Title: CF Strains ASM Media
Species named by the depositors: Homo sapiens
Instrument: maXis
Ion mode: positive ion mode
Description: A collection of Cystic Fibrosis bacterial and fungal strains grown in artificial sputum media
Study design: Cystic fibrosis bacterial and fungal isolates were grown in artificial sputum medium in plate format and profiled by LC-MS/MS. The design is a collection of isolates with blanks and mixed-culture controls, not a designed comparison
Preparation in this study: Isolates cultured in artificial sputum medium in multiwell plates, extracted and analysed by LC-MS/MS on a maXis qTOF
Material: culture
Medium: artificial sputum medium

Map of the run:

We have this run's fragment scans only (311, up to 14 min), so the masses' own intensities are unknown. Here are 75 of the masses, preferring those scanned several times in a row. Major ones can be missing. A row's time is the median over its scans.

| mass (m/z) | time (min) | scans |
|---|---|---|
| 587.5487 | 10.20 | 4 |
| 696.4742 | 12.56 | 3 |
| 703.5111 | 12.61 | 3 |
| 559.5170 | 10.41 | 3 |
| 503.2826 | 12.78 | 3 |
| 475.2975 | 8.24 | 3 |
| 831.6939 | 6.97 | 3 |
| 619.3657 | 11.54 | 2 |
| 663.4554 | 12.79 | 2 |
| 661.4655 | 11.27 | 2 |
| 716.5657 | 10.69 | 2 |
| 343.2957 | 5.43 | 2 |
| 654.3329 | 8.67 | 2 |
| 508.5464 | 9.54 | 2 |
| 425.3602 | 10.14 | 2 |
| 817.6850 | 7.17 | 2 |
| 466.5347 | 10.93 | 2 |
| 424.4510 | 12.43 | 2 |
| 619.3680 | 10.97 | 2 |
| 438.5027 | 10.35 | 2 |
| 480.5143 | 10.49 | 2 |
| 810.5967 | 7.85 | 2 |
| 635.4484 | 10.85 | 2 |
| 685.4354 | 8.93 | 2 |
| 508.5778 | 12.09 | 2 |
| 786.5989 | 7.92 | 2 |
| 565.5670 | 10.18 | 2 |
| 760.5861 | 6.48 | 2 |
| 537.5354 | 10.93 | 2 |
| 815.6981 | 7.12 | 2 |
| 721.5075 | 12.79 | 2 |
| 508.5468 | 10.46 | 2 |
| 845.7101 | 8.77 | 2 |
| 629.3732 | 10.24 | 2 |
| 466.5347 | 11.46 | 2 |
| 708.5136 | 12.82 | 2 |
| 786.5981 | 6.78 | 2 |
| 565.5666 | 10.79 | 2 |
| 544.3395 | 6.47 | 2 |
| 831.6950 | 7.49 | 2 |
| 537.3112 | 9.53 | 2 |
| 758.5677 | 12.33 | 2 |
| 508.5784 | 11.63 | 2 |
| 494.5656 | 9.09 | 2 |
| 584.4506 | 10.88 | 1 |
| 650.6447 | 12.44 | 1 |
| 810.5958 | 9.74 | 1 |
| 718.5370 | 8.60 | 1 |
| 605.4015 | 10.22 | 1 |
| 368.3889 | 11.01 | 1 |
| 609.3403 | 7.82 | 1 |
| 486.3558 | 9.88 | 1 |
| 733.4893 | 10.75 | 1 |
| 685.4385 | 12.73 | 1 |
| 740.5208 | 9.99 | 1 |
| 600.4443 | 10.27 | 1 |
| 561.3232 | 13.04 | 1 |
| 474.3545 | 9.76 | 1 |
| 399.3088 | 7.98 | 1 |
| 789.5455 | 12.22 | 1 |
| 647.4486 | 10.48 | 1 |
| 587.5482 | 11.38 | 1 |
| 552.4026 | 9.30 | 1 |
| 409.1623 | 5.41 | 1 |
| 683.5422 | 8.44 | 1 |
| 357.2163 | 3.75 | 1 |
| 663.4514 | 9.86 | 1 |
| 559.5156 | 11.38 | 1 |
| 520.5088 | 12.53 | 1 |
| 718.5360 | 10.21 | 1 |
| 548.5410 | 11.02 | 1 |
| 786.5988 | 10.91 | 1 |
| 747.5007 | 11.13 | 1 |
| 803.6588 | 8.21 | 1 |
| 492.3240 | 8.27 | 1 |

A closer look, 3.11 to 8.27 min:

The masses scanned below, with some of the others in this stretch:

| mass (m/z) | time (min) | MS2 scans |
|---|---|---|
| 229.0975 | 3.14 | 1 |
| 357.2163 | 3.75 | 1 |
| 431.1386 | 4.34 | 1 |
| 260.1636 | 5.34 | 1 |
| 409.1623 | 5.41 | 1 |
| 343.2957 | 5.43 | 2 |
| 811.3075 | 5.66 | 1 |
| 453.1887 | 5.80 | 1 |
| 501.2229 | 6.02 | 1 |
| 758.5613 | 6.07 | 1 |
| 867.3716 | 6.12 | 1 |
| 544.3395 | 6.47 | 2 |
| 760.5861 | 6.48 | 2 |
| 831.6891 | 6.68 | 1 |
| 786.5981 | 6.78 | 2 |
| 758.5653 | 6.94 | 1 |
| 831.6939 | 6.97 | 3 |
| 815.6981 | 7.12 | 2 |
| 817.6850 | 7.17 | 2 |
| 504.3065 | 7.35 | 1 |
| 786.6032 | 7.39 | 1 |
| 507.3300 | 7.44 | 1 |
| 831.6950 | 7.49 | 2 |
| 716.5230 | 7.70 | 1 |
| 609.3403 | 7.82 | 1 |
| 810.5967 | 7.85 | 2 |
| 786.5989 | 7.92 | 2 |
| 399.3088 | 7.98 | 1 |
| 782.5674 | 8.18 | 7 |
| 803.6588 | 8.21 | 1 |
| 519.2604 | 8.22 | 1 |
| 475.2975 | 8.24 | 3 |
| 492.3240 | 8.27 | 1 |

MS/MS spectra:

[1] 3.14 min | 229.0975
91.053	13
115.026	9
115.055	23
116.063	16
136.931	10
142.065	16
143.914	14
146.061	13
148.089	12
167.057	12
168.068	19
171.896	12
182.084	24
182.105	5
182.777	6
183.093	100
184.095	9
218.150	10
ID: The ion is C13H13N2O2+. This scan alone may not settle the call.

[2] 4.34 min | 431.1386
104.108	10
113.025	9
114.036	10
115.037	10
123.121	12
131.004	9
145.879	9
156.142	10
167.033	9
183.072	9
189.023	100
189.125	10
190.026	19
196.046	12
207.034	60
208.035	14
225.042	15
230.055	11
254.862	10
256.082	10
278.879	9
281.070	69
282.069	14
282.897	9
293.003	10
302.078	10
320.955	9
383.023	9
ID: Small ions: 113.025 C5H5O3+, 104.108 C5H14NO+.

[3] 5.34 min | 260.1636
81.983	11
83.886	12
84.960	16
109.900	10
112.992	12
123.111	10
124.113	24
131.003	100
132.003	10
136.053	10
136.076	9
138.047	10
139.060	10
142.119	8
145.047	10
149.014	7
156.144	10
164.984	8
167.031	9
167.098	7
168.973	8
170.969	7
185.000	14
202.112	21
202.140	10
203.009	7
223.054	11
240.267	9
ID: Ion formula probably C16H22NO2+. This scan alone may not settle the call. Much of the strong signal is not assigned to this ion.

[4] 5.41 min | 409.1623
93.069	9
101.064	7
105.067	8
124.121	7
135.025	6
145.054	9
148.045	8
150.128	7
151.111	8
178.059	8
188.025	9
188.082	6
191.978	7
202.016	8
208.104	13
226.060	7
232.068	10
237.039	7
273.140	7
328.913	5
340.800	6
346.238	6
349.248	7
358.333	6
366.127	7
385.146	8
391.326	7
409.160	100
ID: Ion formula probably C22H26NaO6+. This scan alone may not settle the call.

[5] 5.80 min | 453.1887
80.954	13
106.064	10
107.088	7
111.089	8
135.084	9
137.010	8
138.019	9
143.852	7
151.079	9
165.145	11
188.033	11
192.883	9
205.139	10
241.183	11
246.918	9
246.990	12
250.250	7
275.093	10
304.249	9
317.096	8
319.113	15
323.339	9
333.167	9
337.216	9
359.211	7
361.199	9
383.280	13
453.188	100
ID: Ion formula probably C24H30NaO7+. This scan alone may not settle the call.

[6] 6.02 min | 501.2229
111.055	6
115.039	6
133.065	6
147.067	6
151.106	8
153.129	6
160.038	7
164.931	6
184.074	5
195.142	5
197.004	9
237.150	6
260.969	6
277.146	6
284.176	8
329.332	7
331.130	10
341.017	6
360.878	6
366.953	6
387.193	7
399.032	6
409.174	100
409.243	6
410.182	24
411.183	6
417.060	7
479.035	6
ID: Small ions: 153.129 C10H17O+, 115.039 C5H7O3+, 111.055 C5H7N2O+.

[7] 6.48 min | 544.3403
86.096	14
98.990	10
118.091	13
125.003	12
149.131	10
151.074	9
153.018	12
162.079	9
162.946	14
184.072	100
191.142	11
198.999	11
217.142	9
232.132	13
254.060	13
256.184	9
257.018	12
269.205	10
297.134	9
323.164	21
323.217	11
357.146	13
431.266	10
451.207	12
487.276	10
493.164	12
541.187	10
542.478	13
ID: C28H51NO7P+; most likely C28H50NO7P as [M+H]+. No structure assigned. Confidence 0.77.
Fragment ions: 357.146 = C17H26O6P+ (C11H25NO lost) | 323.164 = C14H28O6P+ | 232.132 = C14H18NO2+ | 217.142 = C11H21O4+ | 198.999 = C4H8O7P+ | 191.142 = C13H19O+ | 184.072 = C5H15NO4P+ | 153.018 = C7H5O4+ | 151.074 = C9H11O2+ | 86.096 = C5H12N+

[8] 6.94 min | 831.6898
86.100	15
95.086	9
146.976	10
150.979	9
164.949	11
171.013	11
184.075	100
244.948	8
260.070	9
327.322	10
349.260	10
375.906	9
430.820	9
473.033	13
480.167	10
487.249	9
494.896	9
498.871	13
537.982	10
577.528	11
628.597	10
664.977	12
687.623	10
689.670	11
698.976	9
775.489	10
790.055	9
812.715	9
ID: Probably SM 42:0;O4, C47H97N2O8P, as [M+H-H2O]+. This scan alone may not settle the call. Confidence 0.70.
Fragment ions: 150.979 = C3H4O5P+ | 95.086 = C7H11+

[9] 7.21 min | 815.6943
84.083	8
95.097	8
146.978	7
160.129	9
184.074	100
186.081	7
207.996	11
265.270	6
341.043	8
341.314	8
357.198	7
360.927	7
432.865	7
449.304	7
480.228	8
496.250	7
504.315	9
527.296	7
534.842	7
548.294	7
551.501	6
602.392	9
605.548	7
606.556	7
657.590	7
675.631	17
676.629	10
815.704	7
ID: A weak lead: SM 42:1;O2, C47H95N2O6P, [M+H]+. Confidence 0.57.
Fragment ions: 815.704 = precursor | 606.556 = C35H77NO4P+ | 449.304 = C23H46O6P+ | 341.314 = C20H41N2O2+ | 184.074 = C5H15NO4P+

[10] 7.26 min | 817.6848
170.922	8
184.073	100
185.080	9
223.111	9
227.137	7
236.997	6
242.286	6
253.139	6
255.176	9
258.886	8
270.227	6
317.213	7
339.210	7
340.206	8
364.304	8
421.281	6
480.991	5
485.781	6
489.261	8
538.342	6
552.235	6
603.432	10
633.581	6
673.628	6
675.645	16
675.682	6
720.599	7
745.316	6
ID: Ion formula probably C46H94N2O7P+. This scan alone may not settle the call. Confidence 0.86.
Fragment ions: 421.281 = C20H42N2O5P+ | 255.176 = C18H23O+ | 242.286 = C16H36N+ | 227.137 = C11H19N2O3+ | 185.080 = C9H13O4+ | 184.073 = C5H15NO4P+

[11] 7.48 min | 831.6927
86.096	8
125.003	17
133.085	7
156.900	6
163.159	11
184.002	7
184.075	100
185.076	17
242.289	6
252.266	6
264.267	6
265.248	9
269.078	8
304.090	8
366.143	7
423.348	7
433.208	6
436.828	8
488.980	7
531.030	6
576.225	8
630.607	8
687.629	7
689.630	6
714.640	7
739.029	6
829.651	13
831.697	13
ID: C47H96N2O7P+; most likely C47H92NO7P as [M+NH4]+. No structure assigned. Confidence 0.74.
Fragment ions: 831.697 = precursor | 714.640 = C46H84NO4+ | 264.267 = C18H34N+ | 86.096 = C5H12N+

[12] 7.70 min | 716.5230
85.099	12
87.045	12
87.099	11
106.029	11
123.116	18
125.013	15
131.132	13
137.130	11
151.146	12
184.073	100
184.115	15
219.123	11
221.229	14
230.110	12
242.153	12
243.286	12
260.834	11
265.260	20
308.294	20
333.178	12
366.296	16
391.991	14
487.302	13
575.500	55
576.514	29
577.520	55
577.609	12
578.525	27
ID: Ion formula probably C39H75NO8P+. Confidence 0.89.
Fragment ions: 577.520 = C37H69O4+ (C2H6NO4P lost) | 576.514 = C33H71NO4P+ (C6H4O4 lost) | 575.500 = C37H67O4+ (C2H8NO4P lost) | 308.294 = C20H38NO+ | 219.123 = C10H19O5+ | 184.073 = C5H15NO4P+ | 123.116 = C9H15+ | 106.029 = C6H4NO+ | 87.045 = C4H7O2+

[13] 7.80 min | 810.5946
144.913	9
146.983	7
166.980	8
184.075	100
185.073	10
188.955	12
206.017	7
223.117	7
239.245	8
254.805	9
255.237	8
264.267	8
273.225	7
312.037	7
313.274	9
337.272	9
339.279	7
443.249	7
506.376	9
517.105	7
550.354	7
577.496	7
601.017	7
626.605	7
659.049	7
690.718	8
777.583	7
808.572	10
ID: A weak lead: PC 38:4, C46H84NO8P, [M+H]+. This scan alone may not settle the call. Confidence 0.70.
Fragment ions: 577.496 = C33H70O5P+ | 550.354 = C27H53NO8P+ | 506.376 = C30H53NO3P+ | 337.272 = C21H37O3+ | 313.274 = C19H37O3+ | 264.267 = C18H34N+ | 146.983 = C4H4O4P+

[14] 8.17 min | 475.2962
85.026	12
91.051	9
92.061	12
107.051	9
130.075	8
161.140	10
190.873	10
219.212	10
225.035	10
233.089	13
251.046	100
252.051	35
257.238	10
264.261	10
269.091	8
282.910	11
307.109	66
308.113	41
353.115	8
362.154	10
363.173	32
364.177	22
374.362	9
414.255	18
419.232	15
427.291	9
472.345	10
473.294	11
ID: C28H44O4P+; most likely C28H43O4P as [M+H]+. No structure assigned. Confidence 0.76.
Candidates for C28H43O4P [M+H]+, with the chance of each: CC(C)(C)CC(C)(C)c1ccc(OP(=O)(O)Oc2ccc(C(C)(C)CC(C)(C)C)cc2)cc1, p=29% | bis(2,4-ditert-butylphenyl) hydrogen phosphate, CC(C)(C)c1ccc(OP(=O)(O)Oc2ccc(C(C)(C)C)cc2C(C)(C)C)c(C(C)(C)C)c1, p=11% | bis(4-octylphenyl) hydrogen phosphate, CCCCCCCCc1ccc(OP(=O)(O)Oc2ccc(CCCCCCCC)cc2)cc1, p=8% | other, p=52%
Fragment ions: 419.232 = C24H36O4P+ (C4H8 lost) | 363.173 = C20H28O4P+ (C8H16 lost) | 307.109 = C16H20O4P+ (C12H24 lost) | 251.046 = C12H12O4P+ | 219.212 = C16H27+

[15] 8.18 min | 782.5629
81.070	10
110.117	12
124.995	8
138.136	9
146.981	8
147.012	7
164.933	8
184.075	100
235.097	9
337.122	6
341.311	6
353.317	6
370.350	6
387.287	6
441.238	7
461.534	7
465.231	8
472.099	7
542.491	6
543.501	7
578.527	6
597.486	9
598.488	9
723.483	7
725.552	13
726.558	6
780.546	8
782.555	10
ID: Probably PC 36:4, C44H80NO8P, as [M+H]+. This scan alone may not settle the call. Confidence 0.86.
Fragment ions: 725.552 = C42H78O7P+ (C2H3NO lost) | 542.491 = C36H64NO2+ | 441.238 = C23H38O6P+ | 387.287 = C25H39O3+ | 370.350 = C26H44N+ | 235.097 = C13H15O4+ | 81.070 = C6H9+

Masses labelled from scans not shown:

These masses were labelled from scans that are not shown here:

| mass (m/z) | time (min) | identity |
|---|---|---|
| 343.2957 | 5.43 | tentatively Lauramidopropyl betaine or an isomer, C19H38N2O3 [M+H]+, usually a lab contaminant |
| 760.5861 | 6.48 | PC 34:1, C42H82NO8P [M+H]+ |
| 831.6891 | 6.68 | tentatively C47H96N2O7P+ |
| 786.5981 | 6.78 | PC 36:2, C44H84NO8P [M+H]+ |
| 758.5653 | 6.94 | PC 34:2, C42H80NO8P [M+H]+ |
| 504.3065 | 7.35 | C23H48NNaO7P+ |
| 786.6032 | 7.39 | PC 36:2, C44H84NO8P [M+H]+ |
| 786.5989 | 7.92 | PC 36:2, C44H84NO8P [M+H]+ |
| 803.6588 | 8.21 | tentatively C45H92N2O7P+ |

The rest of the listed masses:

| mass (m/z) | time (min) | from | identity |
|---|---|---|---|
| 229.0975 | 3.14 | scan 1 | probably C13H13N2O2+ |
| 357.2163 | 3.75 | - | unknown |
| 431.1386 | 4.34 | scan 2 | unknown |
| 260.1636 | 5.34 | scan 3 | tentatively C16H22NO2+ (the spectrum may be mixed) |
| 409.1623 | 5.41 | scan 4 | tentatively C22H26NaO6+ |
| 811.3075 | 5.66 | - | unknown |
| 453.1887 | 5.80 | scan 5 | tentatively C24H30NaO7+ |
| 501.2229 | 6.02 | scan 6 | unknown |
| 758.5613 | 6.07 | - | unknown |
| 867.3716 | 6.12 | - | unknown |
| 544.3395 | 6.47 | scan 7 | probably C28H50NO7P [M+H]+ |
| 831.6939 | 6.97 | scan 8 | likely SM 42:0;O4, C47H97N2O8P [M+H-H2O]+ |
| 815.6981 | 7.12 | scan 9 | tentatively SM 42:1;O2, C47H95N2O6P [M+H]+ |
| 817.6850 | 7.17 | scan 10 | tentatively C46H94N2O7P+ |
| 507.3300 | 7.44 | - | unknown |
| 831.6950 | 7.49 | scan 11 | probably C47H92NO7P [M+NH4]+ |
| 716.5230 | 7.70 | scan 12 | tentatively C39H75NO8P+ |
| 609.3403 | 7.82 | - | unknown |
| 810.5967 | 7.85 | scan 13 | tentatively PC 38:4, C46H84NO8P [M+H]+ |
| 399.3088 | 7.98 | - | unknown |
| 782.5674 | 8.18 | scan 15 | likely PC 36:4, C44H80NO8P [M+H]+ |
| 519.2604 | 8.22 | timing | probably [M+2Na-H]+ of the molecule that gives 475.2975 (C28H43O4P) |
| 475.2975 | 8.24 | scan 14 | probably C28H43O4P [M+H]+ |
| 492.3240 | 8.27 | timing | probably [M+NH4]+ of the molecule that gives 475.2975 (C28H43O4P) |

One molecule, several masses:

- At 8.24 min, 3 masses probably come from one molecule, C28H43O4P: 475.2975 [M+H]+, 492.3240 [M+NH4]+ and 519.2604 [M+2Na-H]+.